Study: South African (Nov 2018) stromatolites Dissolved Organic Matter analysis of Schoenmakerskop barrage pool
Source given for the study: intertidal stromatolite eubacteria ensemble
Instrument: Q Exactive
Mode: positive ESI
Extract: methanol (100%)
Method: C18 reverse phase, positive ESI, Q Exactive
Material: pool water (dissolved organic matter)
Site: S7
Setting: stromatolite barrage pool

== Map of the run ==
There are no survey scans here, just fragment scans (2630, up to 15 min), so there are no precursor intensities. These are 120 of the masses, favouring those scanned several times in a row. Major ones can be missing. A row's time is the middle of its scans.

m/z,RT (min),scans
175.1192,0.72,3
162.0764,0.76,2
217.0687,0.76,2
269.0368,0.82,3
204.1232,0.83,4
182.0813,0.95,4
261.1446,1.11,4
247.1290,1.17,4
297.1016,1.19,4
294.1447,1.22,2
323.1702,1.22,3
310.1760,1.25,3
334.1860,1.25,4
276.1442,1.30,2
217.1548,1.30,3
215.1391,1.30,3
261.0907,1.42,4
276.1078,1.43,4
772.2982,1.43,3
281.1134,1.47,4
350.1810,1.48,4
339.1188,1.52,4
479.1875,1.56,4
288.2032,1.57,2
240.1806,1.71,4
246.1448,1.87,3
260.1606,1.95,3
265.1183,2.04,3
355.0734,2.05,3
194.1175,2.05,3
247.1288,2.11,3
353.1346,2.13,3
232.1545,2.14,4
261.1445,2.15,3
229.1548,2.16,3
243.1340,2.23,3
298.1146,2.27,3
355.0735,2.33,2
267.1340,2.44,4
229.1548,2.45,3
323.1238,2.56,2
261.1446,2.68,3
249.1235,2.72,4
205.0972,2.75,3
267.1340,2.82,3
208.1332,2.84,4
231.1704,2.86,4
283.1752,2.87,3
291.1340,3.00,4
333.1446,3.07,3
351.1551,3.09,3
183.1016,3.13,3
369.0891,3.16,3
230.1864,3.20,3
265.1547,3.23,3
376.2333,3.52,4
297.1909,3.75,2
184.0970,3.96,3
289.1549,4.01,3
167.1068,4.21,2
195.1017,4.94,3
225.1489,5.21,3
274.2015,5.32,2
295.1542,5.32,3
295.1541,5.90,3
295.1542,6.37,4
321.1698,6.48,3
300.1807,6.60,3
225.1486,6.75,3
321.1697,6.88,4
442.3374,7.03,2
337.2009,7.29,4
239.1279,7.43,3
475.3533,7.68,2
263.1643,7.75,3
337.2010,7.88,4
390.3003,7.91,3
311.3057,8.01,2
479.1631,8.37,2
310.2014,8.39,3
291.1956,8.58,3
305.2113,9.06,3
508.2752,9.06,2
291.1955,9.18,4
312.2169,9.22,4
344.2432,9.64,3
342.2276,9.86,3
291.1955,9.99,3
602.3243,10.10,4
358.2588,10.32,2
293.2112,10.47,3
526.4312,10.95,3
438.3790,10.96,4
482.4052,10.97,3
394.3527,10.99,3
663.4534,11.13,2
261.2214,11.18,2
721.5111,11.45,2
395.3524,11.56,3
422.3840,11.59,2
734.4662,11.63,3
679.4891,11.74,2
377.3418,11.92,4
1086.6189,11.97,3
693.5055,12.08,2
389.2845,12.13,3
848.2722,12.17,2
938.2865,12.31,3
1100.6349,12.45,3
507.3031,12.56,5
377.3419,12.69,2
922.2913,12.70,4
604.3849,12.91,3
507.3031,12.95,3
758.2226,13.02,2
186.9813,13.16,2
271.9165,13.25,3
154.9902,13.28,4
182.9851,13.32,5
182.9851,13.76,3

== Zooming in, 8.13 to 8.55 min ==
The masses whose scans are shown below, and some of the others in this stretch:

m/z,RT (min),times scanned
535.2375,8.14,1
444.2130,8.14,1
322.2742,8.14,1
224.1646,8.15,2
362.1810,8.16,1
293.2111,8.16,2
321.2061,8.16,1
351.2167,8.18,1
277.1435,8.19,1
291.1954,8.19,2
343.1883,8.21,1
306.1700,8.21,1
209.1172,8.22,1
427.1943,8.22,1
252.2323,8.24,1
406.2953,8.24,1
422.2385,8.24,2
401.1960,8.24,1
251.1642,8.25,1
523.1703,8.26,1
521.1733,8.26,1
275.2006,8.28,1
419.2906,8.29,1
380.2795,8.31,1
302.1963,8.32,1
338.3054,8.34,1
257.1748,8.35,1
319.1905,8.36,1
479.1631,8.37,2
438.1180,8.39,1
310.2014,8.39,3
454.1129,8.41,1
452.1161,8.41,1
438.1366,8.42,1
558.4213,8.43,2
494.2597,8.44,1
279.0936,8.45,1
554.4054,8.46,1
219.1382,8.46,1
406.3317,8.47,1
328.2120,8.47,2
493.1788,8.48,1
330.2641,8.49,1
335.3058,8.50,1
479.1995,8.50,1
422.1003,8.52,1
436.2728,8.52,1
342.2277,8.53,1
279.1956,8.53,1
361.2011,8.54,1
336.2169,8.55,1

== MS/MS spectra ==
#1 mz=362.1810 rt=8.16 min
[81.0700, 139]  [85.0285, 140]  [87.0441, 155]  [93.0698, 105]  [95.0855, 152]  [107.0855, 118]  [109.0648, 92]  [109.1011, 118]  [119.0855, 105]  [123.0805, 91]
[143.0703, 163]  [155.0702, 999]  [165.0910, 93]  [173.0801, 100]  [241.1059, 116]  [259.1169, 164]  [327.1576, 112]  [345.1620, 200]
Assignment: Ion C16H28NO8+, likely [M+NH4]+ of C16H24O8; structure open.
Structure candidates for C16H24O8 [M+NH4]+, most likely first:
- CC1CC(=O)OC(C)CC(=O)OC(C)CC(=O)OC(C)CC(=O)O1, p=53%
- something else, p=47%
Peak assignments:
- 81.0700 = C6H9+
- 85.0285 = C4H5O2+
- 87.0441 = C4H7O2+
- 93.0698 = C7H9+
- 95.0855 = C7H11+
- 107.0855 = C8H11+
- 109.0648 = C7H9O+
- 109.1011 = C8H13+
- 119.0855 = C9H11+
- 143.0703 = C7H11O3+
- 155.0702 = C8H11O3+
- 165.0910 = C10H13O2+ loss of C6H15NO6
- 173.0801 = C8H13O4+ loss of C8H15NO4
- 259.1169 = C12H19O6+ loss of C4H9NO2

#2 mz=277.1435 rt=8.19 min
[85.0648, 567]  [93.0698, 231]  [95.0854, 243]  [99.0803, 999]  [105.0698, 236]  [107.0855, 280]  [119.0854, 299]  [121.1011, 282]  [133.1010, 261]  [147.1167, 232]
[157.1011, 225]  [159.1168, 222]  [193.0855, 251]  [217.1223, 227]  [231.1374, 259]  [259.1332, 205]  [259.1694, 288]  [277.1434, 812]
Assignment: The ion is C16H21O4+.
Peak assignments:
- 85.0648 = C5H9O+ loss of C11H12O3
- 93.0698 = C7H9+ loss of C9H12O4
- 95.0854 = C7H11+ loss of C9H10O4
- 99.0803 = C6H11O+ loss of C10H10O3
- 105.0698 = C8H9+ loss of C8H12O4
- 107.0855 = C8H11+ loss of C8H10O4
- 119.0854 = C9H11+ loss of C7H10O4
- 147.1167 = C11H15+ loss of C5H6O4
- 157.1011 = C12H13+ loss of C4H8O4
- 159.1168 = C12H15+ loss of C4H6O4
- 193.0855 = C11H13O3+ loss of C5H8O
- 217.1223 = C14H17O2+ loss of C2H4O2
- 231.1374 = C15H19O2+ loss of CH2O2
- 259.1332 = C16H19O3+ loss of H2O
- 277.1434 = C16H21O4+ (precursor)

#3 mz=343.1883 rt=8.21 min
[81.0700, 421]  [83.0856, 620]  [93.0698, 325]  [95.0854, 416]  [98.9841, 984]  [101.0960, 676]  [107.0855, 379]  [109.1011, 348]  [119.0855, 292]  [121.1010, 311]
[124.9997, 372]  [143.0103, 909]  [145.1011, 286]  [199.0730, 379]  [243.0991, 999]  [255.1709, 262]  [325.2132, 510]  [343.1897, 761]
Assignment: The ion is C19H28NaO4+. Another ion of the same compound would help confirm this.
Peak assignments:
- 81.0700 = C6H9+
- 83.0856 = C6H11+
- 93.0698 = C7H9+
- 95.0854 = C7H11+
- 101.0960 = C6H13O+
- 107.0855 = C8H11+
- 109.1011 = C8H13+
- 119.0855 = C9H11+
- 143.0103 = C7H4NaO2+
- 199.0730 = C11H12NaO2+ loss of C8H16O2
- 243.0991 = C13H16NaO3+ loss of C6H12O
- 255.1709 = C16H24NaO+ loss of C3H4O3
- 343.1897 = C19H28NaO4+ (precursor)

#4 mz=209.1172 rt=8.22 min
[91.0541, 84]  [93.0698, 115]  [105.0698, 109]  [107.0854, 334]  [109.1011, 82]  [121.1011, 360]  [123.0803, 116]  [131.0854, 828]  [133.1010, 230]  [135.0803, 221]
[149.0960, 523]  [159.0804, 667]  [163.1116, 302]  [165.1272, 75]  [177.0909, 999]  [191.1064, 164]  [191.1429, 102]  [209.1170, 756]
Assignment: The ion is C12H17O3+.
Peak assignments:
- 91.0541 = C7H7+ loss of C5H10O3
- 93.0698 = C7H9+ loss of C5H8O3
- 105.0698 = C8H9+ loss of C4H8O3
- 107.0854 = C8H11+ loss of C4H6O3
- 109.1011 = C8H13+ loss of C4H4O3
- 131.0854 = C10H11+ loss of C2H6O3
- 135.0803 = C9H11O+ loss of C3H6O2
- 149.0960 = C10H13O+ loss of C2H4O2
- 159.0804 = C11H11O+
- 163.1116 = C11H15O+ loss of CH2O2
- 165.1272 = C11H17O+ loss of CO2
- 177.0909 = C11H13O2+ loss of CH4O
- 191.1064 = C12H15O2+ loss of H2O
- 209.1170 = C12H17O3+ (precursor)

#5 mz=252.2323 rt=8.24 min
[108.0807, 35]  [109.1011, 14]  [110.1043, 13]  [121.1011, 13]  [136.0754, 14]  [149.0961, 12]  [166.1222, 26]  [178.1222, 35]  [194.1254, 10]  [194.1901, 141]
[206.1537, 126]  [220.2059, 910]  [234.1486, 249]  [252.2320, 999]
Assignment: The ion is C16H30NO+.
Peak assignments:
- 194.1901 = C13H24N+ loss of C3H6O
- 220.2059 = C15H26N+ loss of CH4O
- 252.2320 = C16H30NO+ (precursor)

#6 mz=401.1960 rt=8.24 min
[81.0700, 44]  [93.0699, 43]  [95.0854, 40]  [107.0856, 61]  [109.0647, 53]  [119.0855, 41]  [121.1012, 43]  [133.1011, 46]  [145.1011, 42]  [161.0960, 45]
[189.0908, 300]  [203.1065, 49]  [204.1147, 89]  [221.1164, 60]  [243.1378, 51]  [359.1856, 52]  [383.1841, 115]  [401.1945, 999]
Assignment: The ion is C23H29O6+.
Peak assignments:
- 81.0700 = C6H9+
- 93.0699 = C7H9+
- 95.0854 = C7H11+
- 107.0856 = C8H11+
- 109.0647 = C7H9O+
- 119.0855 = C9H11+
- 161.0960 = C11H13O+
- 189.0908 = C12H13O2+
- 203.1065 = C13H15O2+ loss of C10H14O4
- 204.1147 = C13H16O2+•
- 221.1164 = C13H17O3+ loss of C10H12O3
- 243.1378 = C16H19O2+ loss of C7H10O4
- 359.1856 = C21H27O5+ loss of C2H2O
- 383.1841 = C23H27O5+ loss of H2O
- 401.1945 = C23H29O6+ (precursor)

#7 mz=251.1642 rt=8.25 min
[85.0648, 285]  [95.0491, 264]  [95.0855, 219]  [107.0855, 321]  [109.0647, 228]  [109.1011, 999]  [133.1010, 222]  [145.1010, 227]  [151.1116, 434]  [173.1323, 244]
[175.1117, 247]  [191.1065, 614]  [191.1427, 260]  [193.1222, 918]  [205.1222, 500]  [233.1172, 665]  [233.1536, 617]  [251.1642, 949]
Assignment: The ion is C15H23O3+.
Peak assignments:
- 85.0648 = C5H9O+ loss of C10H14O2
- 95.0491 = C6H7O+ loss of C9H16O2
- 95.0855 = C7H11+ loss of C8H12O3
- 107.0855 = C8H11+ loss of C7H12O3
- 109.0647 = C7H9O+ loss of C8H14O2
- 109.1011 = C8H13+ loss of C7H10O3
- 151.1116 = C10H15O+ loss of C5H8O2
- 173.1323 = C13H17+ loss of C2H6O3
- 175.1117 = C12H15O+ loss of C3H8O2
- 191.1065 = C12H15O2+ loss of C3H8O
- 191.1427 = C13H19O+ loss of C2H4O2
- 193.1222 = C12H17O2+ loss of C3H6O
- 205.1222 = C13H17O2+ loss of C2H6O
- 233.1536 = C15H21O2+ loss of H2O
- 251.1642 = C15H23O3+ (precursor)

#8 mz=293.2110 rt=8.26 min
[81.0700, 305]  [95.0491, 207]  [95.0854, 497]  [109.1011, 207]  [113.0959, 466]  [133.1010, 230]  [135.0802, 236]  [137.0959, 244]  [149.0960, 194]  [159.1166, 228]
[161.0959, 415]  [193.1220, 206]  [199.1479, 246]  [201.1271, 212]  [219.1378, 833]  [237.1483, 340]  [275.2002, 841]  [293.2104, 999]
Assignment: Ion C18H29O3+, likely [M+H]+ of C18H28O3; structure open.
Structure candidates for C18H28O3 [M+H]+, most likely first:
- CC(=O)CCC1C(C)=CC(=O)C2C(C)(C)CC(O)CC12C, p=26%
- 8-[3-oxo-2-[(E)-pent-2-enyl]cyclopenten-1-yl]octanoic acid, CCC=CCC1=C(CCCCCCCC(=O)O)CCC1=O, p=3%
- something else, p=71%
Peak assignments:
- 81.0700 = C6H9+
- 95.0491 = C6H7O+ loss of C12H22O2
- 95.0854 = C7H11+ loss of C11H18O3
- 109.1011 = C8H13+ loss of C10H16O3
- 113.0959 = C7H13O+ loss of C11H16O2
- 135.0802 = C9H11O+ loss of C9H18O2
- 137.0959 = C9H13O+ loss of C9H16O2
- 149.0960 = C10H13O+ loss of C8H16O2
- 159.1166 = C12H15+ loss of C6H14O3
- 161.0959 = C11H13O+ loss of C7H16O2
- 193.1220 = C12H17O2+ loss of C6H12O
- 199.1479 = C15H19+
- 219.1378 = C14H19O2+ loss of C4H10O
- 237.1483 = C14H21O3+ loss of C4H8
- 275.2002 = C18H27O2+ loss of H2O
- 293.2104 = C18H29O3+ (precursor)

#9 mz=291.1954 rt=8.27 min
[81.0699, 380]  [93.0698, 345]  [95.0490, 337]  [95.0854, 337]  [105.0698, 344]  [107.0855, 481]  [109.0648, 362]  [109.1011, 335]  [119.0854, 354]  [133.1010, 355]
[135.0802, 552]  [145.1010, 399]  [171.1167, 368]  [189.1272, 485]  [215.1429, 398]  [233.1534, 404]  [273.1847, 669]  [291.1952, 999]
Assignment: Level 3: related to the [M+H-2H2O]+ ion of Dihydroartemisinin, CC1CCC2C(C)C(O)OC3OC4(C)CCC1C32OO4, with +C3H6 (+42.0470 Da). Ion formula C18H27O3+. The scaffold is a hypothesis.
Peak assignments:
- 81.0699 = C6H9+
- 93.0698 = C7H9+ loss of C11H18O3
- 95.0490 = C6H7O+ loss of C12H20O2
- 95.0854 = C7H11+ loss of C11H16O3
- 105.0698 = C8H9+ loss of C10H18O3
- 107.0855 = C8H11+ loss of C10H16O3
- 109.0648 = C7H9O+ loss of C11H18O2
- 109.1011 = C8H13+ loss of C10H14O3
- 119.0854 = C9H11+ loss of C9H16O3
- 135.0802 = C9H11O+ loss of C9H16O2
- 171.1167 = C13H15+ loss of C5H12O3
- 189.1272 = C13H17O+ loss of C5H10O2
- 215.1429 = C15H19O+ loss of C3H8O2
- 233.1534 = C15H21O2+ loss of C3H6O
- 273.1847 = C18H25O2+ loss of H2O
- 291.1952 = C18H27O3+ (precursor)

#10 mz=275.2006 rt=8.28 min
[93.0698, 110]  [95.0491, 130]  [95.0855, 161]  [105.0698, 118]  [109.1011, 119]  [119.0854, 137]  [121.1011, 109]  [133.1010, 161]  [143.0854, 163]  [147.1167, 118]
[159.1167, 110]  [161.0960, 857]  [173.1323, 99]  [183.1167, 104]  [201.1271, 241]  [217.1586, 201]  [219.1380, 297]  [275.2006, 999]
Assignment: The ion is C18H27O2+.
Peak assignments:
- 93.0698 = C7H9+ loss of C11H18O2
- 95.0491 = C6H7O+ loss of C12H20O
- 95.0855 = C7H11+ loss of C11H16O2
- 105.0698 = C8H9+ loss of C10H18O2
- 109.1011 = C8H13+ loss of C10H14O2
- 119.0854 = C9H11+ loss of C9H16O2
- 143.0854 = C11H11+ loss of C7H16O2
- 147.1167 = C11H15+ loss of C7H12O2
- 159.1167 = C12H15+ loss of C6H12O2
- 161.0960 = C11H13O+ loss of C7H14O
- 173.1323 = C13H17+ loss of C5H10O2
- 201.1271 = C14H17O+ loss of C4H10O
- 217.1586 = C15H21O+ loss of C3H6O
- 219.1380 = C14H19O2+ loss of C4H8
- 275.2006 = C18H27O2+ (precursor)

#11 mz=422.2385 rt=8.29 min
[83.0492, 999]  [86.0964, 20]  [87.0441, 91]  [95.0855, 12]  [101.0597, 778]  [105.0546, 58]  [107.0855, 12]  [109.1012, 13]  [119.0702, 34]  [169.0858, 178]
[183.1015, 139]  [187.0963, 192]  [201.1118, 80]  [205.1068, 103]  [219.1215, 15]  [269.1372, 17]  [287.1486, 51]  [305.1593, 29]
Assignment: Ion C19H36NO9+, likely [M+NH4]+ of C19H32O9; structure open.
Peak assignments:
- 83.0492 = C5H7O+
- 87.0441 = C4H7O2+
- 101.0597 = C5H9O2+
- 105.0546 = C4H9O3+
- 169.0858 = C9H13O3+
- 183.1015 = C10H15O3+
- 187.0963 = C9H15O4+
- 201.1118 = C10H17O4+
- 205.1068 = C9H17O5+
- 287.1486 = C14H23O6+ loss of C5H13NO3

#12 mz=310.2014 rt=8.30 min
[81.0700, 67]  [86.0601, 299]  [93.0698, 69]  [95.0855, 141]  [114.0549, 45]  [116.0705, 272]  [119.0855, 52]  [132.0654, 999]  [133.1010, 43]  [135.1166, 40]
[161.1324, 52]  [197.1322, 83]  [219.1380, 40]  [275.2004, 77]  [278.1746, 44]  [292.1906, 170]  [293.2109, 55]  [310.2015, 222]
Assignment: The ion is C17H28NO4+.
Peak assignments:
- 81.0700 = C6H9+
- 86.0601 = C4H8NO+
- 93.0698 = C7H9+
- 95.0855 = C7H11+
- 114.0549 = C5H8NO2+ loss of C12H20O2
- 116.0705 = C5H10NO2+ loss of C12H18O2
- 119.0855 = C9H11+ loss of C8H17NO4
- 132.0654 = C5H10NO3+ loss of C12H18O
- 161.1324 = C12H17+ loss of C5H11NO4
- 197.1322 = C15H17+
- 278.1746 = C16H24NO3+ loss of CH4O
- 292.1906 = C17H26NO3+ loss of H2O
- 310.2015 = C17H28NO4+ (precursor)

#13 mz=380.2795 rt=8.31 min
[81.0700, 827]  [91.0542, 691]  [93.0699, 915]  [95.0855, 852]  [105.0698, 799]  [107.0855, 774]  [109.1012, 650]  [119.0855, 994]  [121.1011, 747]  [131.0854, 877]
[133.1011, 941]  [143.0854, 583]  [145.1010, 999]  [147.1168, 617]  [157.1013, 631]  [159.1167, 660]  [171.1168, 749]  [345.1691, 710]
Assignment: Level 3: related to the [M+NH4]+ ion of 7-hydroxy-1,4a-dimethyl-9-oxo-7-propan-2-yl-2,3,4,4b,5,6,10,10a-octahydrophenanthrene-1-carboxylic acid, CC(C)C1(O)C=C2C(=O)CC3C(C)(C(=O)O)CCCC3(C)C2CC1, with +C2H4 (+28.0313 Da). So [M+NH4]+ of C22H34O4. The link is tentative.
Peak assignments:
- 81.0700 = C6H9+
- 91.0542 = C7H7+
- 93.0699 = C7H9+
- 95.0855 = C7H11+
- 105.0698 = C8H9+
- 107.0855 = C8H11+
- 109.1012 = C8H13+
- 119.0855 = C9H11+
- 131.0854 = C10H11+
- 143.0854 = C11H11+
- 147.1168 = C11H15+
- 157.1013 = C12H13+
- 159.1167 = C12H15+
- 171.1168 = C13H15+

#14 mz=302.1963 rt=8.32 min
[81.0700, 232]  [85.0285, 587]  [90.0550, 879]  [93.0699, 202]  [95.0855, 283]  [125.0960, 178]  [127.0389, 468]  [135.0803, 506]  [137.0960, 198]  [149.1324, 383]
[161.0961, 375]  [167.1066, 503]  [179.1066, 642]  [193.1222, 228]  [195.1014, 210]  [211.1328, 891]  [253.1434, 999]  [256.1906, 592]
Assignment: The ion is C15H28NO5+.
Peak assignments:
- 81.0700 = C6H9+
- 85.0285 = C4H5O2+
- 93.0699 = C7H9+
- 95.0855 = C7H11+
- 125.0960 = C8H13O+ loss of C7H15NO4
- 127.0389 = C6H7O3+ loss of C9H21NO2
- 135.0803 = C9H11O+
- 137.0960 = C9H13O+ loss of C6H15NO4
- 149.1324 = C11H17+ loss of C4H11NO5
- 161.0961 = C11H13O+
- 167.1066 = C10H15O2+ loss of C5H13NO3
- 193.1222 = C12H17O2+
- 211.1328 = C12H19O3+ loss of C3H9NO2
- 253.1434 = C14H21O4+
- 256.1906 = C14H26NO3+ loss of CH2O2

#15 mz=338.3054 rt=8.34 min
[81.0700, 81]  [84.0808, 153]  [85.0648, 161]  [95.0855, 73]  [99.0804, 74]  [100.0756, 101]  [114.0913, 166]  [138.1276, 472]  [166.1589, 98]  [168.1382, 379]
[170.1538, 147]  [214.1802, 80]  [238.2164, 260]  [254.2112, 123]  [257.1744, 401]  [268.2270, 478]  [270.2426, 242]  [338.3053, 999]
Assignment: The ion is C21H40NO2+.
Peak assignments:
- 81.0700 = C6H9+
- 84.0808 = C5H10N+
- 85.0648 = C5H9O+
- 95.0855 = C7H11+
- 99.0804 = C6H11O+
- 100.0756 = C5H10NO+
- 114.0913 = C6H12NO+
- 138.1276 = C9H16N+
- 166.1589 = C11H20N+ loss of C10H20O2
- 168.1382 = C10H18NO+ loss of C11H22O
- 170.1538 = C10H20NO+ loss of C11H20O
- 214.1802 = C12H24NO2+ loss of C9H16
- 238.2164 = C15H28NO+ loss of C6H12O
- 254.2112 = C15H28NO2+ loss of C6H12
- 268.2270 = C16H30NO2+ loss of C5H10
- 270.2426 = C16H32NO2+ loss of C5H8
- 338.3053 = C21H40NO2+ (precursor)

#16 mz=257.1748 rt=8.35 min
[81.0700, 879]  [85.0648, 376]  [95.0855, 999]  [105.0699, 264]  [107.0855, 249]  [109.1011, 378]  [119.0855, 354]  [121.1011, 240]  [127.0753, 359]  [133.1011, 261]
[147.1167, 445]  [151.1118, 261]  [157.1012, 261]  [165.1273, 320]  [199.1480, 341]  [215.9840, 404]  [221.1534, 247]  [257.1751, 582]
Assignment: The ion is C14H25O4+.
Peak assignments:
- 81.0700 = C6H9+ loss of C8H16O4
- 85.0648 = C5H9O+ loss of C9H16O3
- 95.0855 = C7H11+ loss of C7H14O4
- 105.0699 = C8H9+
- 107.0855 = C8H11+ loss of C6H14O4
- 109.1011 = C8H13+ loss of C6H12O4
- 119.0855 = C9H11+
- 127.0753 = C7H11O2+ loss of C7H14O2
- 147.1167 = C11H15+
- 151.1118 = C10H15O+ loss of C4H10O3
- 157.1012 = C12H13+
- 165.1273 = C11H17O+ loss of C3H8O3
- 221.1534 = C14H21O2+ loss of 2 H2O
- 257.1751 = C14H25O4+ (precursor)

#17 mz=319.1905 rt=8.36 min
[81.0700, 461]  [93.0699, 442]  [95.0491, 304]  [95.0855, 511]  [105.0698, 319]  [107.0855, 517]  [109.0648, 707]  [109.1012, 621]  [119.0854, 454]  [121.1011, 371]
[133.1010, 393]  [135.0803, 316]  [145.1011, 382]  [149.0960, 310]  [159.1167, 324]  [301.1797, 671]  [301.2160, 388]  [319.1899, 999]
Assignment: The ion is C19H27O4+.
Peak assignments:
- 81.0700 = C6H9+
- 93.0699 = C7H9+
- 95.0491 = C6H7O+
- 95.0855 = C7H11+
- 105.0698 = C8H9+
- 107.0855 = C8H11+
- 109.0648 = C7H9O+
- 109.1012 = C8H13+
- 119.0854 = C9H11+
- 135.0803 = C9H11O+ loss of C10H16O3
- 149.0960 = C10H13O+ loss of C9H14O3
- 159.1167 = C12H15+ loss of C7H12O4
- 301.1797 = C19H25O3+ loss of H2O
- 319.1899 = C19H27O4+ (precursor)

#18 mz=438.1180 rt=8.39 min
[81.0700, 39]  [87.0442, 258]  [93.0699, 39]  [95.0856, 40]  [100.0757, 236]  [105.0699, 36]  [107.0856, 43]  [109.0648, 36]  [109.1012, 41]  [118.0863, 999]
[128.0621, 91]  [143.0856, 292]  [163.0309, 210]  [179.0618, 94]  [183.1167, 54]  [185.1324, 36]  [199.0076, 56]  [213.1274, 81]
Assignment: Fragments with one fitting formula: 143.0856 C11H11+, 118.0863 C5H12NO2+, 100.0757 C5H10NO+, 87.0442 C4H7O2+. No formula scored well. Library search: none.

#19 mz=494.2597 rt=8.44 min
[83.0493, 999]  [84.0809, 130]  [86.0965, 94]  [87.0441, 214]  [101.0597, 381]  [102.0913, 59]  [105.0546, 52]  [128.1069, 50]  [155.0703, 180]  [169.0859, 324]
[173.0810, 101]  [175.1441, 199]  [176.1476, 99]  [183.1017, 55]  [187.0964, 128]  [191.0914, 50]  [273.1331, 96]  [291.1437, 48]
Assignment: Ion C22H40NO11+, likely [M+NH4]+ of C22H36O11; structure open. Likely class: Carboxylic acids and derivatives.
Peak assignments:
- 83.0493 = C5H7O+
- 87.0441 = C4H7O2+
- 101.0597 = C5H9O2+
- 105.0546 = C4H9O3+
- 155.0703 = C8H11O3+
- 169.0859 = C9H13O3+
- 173.0810 = C8H13O4+
- 183.1017 = C10H15O3+
- 187.0964 = C9H15O4+
- 191.0914 = C8H15O5+
- 273.1331 = C13H21O6+
- 291.1437 = C13H23O7+

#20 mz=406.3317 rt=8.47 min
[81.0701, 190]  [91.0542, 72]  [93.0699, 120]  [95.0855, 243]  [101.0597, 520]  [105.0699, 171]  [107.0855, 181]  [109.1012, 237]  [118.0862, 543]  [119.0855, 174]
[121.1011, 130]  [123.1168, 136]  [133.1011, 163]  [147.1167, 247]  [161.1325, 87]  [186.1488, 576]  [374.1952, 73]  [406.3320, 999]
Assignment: The ion is C25H44NO3+.
Peak assignments:
- 81.0701 = C6H9+
- 91.0542 = C7H7+
- 93.0699 = C7H9+
- 95.0855 = C7H11+
- 101.0597 = C5H9O2+
- 105.0699 = C8H9+
- 107.0855 = C8H11+
- 109.1012 = C8H13+
- 118.0862 = C5H12NO2+
- 119.0855 = C9H11+
- 123.1168 = C9H15+
- 147.1167 = C11H15+
- 161.1325 = C12H17+
- 186.1488 = C10H20NO2+
- 406.3320 = C25H44NO3+ (precursor)

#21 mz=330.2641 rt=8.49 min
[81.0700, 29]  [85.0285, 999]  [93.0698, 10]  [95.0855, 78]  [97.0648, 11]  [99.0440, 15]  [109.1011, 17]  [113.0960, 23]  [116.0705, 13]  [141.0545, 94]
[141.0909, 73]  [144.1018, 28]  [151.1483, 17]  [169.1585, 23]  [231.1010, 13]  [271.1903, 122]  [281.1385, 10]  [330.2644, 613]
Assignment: Fragments are those of a acylcarnitine. Mass fits CAR 11:0, C18H35NO4, as [M+H]+. The spectrum gives chain length, not branching or attachment site.
Peak assignments:
- 85.0285 = C4H5O2+
- 95.0855 = C7H11+
- 141.0545 = C7H9O3+
- 141.0909 = C8H13O2+ loss of C10H23NO2
- 271.1903 = C15H27O4+ loss of C3H9N
- 330.2644 = C18H36NO4+ (precursor)

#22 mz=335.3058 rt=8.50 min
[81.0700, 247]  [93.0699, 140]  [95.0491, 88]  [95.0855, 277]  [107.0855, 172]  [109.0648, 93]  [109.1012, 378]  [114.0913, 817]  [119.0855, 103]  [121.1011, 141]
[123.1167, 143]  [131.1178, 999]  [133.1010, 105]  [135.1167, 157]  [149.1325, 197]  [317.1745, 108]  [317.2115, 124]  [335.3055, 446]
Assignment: Ion C21H39N2O+, likely [M+H]+ of C21H38N2O; structure open. Likely class: Prenol lipids.
Peak assignments:
- 81.0700 = C6H9+
- 93.0699 = C7H9+
- 95.0491 = C6H7O+
- 95.0855 = C7H11+
- 107.0855 = C8H11+
- 109.0648 = C7H9O+
- 109.1012 = C8H13+
- 114.0913 = C6H12NO+
- 119.0855 = C9H11+
- 123.1167 = C9H15+
- 131.1178 = C6H15N2O+
- 135.1167 = C10H15+
- 149.1325 = C11H17+ loss of C10H22N2O
- 335.3055 = C21H39N2O+ (precursor)

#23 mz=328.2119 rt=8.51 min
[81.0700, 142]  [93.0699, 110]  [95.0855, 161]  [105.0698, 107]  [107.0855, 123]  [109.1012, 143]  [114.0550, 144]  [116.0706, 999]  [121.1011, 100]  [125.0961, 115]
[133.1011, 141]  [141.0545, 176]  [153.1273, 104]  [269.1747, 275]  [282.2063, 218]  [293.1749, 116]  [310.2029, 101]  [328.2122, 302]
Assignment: The ion is C17H30NO5+.
Peak assignments:
- 81.0700 = C6H9+
- 93.0699 = C7H9+
- 95.0855 = C7H11+
- 105.0698 = C8H9+
- 107.0855 = C8H11+
- 109.1012 = C8H13+
- 114.0550 = C5H8NO2+
- 116.0706 = C5H10NO2+
- 125.0961 = C8H13O+
- 141.0545 = C7H9O3+ loss of C10H21NO2
- 153.1273 = C10H17O+ loss of C7H13NO4
- 269.1747 = C15H25O4+ loss of C2H5NO
- 282.2063 = C16H28NO3+ loss of CH2O2
- 293.1749 = C17H25O4+ loss of H2O + NH3
- 328.2122 = C17H30NO5+ (precursor)

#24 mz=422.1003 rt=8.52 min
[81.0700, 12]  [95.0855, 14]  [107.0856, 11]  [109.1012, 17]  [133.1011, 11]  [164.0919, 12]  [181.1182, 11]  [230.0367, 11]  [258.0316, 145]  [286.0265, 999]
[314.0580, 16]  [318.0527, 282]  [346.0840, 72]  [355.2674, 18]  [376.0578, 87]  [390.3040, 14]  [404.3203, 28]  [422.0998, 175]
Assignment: Neutral formula C20H20ClNO7 ([M+H]+); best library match O-Des[2-aminoethyl]-O-carboxymethyl dehydroamlodipine, SMILES CCOC(=O)c1c(COCC(=O)O)nc(C)c(C(=O)OC)c1-c1ccccc1Cl. No standard was run, so an isomer is possible.
Peak assignments:
- 286.0265 = C15H9ClNO3+ loss of C5H12O4
- 314.0580 = C17H13ClNO3+ loss of C3H8O4
- 318.0527 = C16H13ClNO4+ loss of C4H8O3
- 346.0840 = C18H17ClNO4+ (piece *Cc1nc(C)c(C(=O)OC)c(-c2ccccc2Cl)c1C(=O)OCC)
- 376.0578 = C18H15ClNO6+ loss of C2H6O
- 422.0998 = C20H21ClNO7+ (precursor)

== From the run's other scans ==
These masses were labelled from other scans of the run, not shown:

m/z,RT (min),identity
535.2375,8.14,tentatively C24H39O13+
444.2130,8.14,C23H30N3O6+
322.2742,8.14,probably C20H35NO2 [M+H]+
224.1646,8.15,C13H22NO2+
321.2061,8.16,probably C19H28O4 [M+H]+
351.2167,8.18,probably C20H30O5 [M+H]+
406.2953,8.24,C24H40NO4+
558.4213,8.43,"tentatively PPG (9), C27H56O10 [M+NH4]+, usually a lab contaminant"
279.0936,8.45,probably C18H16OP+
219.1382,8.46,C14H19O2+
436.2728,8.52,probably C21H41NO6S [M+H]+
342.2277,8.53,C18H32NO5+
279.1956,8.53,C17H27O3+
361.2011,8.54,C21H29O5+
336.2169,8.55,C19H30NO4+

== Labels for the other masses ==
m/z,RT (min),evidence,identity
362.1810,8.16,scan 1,probably C16H24O8 [M+NH4]+
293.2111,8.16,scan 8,probably C18H28O3 [M+H]+
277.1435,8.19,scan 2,C16H21O4+
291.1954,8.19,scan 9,C18H27O3+
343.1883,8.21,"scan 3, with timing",probably [M+Na]+ of the molecule that gives 321.2061 (C19H28O4)
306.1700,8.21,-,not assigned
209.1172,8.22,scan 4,C12H17O3+
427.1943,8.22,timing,probably [M+Na]+ of the molecule that gives 422.2385 (C19H32O9)
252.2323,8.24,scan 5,C16H30NO+
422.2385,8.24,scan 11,probably C19H32O9 [M+NH4]+
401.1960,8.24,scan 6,C23H29O6+
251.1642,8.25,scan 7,C15H23O3+
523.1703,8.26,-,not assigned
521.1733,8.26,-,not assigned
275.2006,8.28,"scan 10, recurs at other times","C18H27O2+ (perhaps background, or a peak's tail)"
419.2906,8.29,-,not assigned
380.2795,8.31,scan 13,probably C22H34O4 [M+NH4]+
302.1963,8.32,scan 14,C15H28NO5+
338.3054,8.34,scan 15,C21H40NO2+
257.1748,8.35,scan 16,C14H25O4+
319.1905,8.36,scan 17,C19H27O4+
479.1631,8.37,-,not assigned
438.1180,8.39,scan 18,not assigned
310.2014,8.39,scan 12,C17H28NO4+
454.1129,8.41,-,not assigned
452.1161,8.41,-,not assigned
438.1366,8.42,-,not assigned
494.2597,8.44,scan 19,probably C22H36O11 [M+NH4]+
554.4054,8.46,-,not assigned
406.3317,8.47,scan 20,C25H44NO3+
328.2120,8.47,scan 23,C17H30NO5+
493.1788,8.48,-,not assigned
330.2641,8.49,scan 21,"CAR 11:0, C18H35NO4 [M+H]+"
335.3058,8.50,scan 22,probably C21H38N2O [M+H]+
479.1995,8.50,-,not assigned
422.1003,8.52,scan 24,"putatively O-Des[2-aminoethyl]-O-carboxymethyl dehydroamlodipine, C20H20ClNO7 [M+H]+"

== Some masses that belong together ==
- At 8.16 min, 2 masses probably come from one molecule, C19H28O4: 321.2061 [M+H]+ and 343.1883 [M+Na]+.
- At 8.24 min, 2 masses probably come from one molecule, C19H32O9: 422.2385 [M+NH4]+ and 427.1943 [M+Na]+.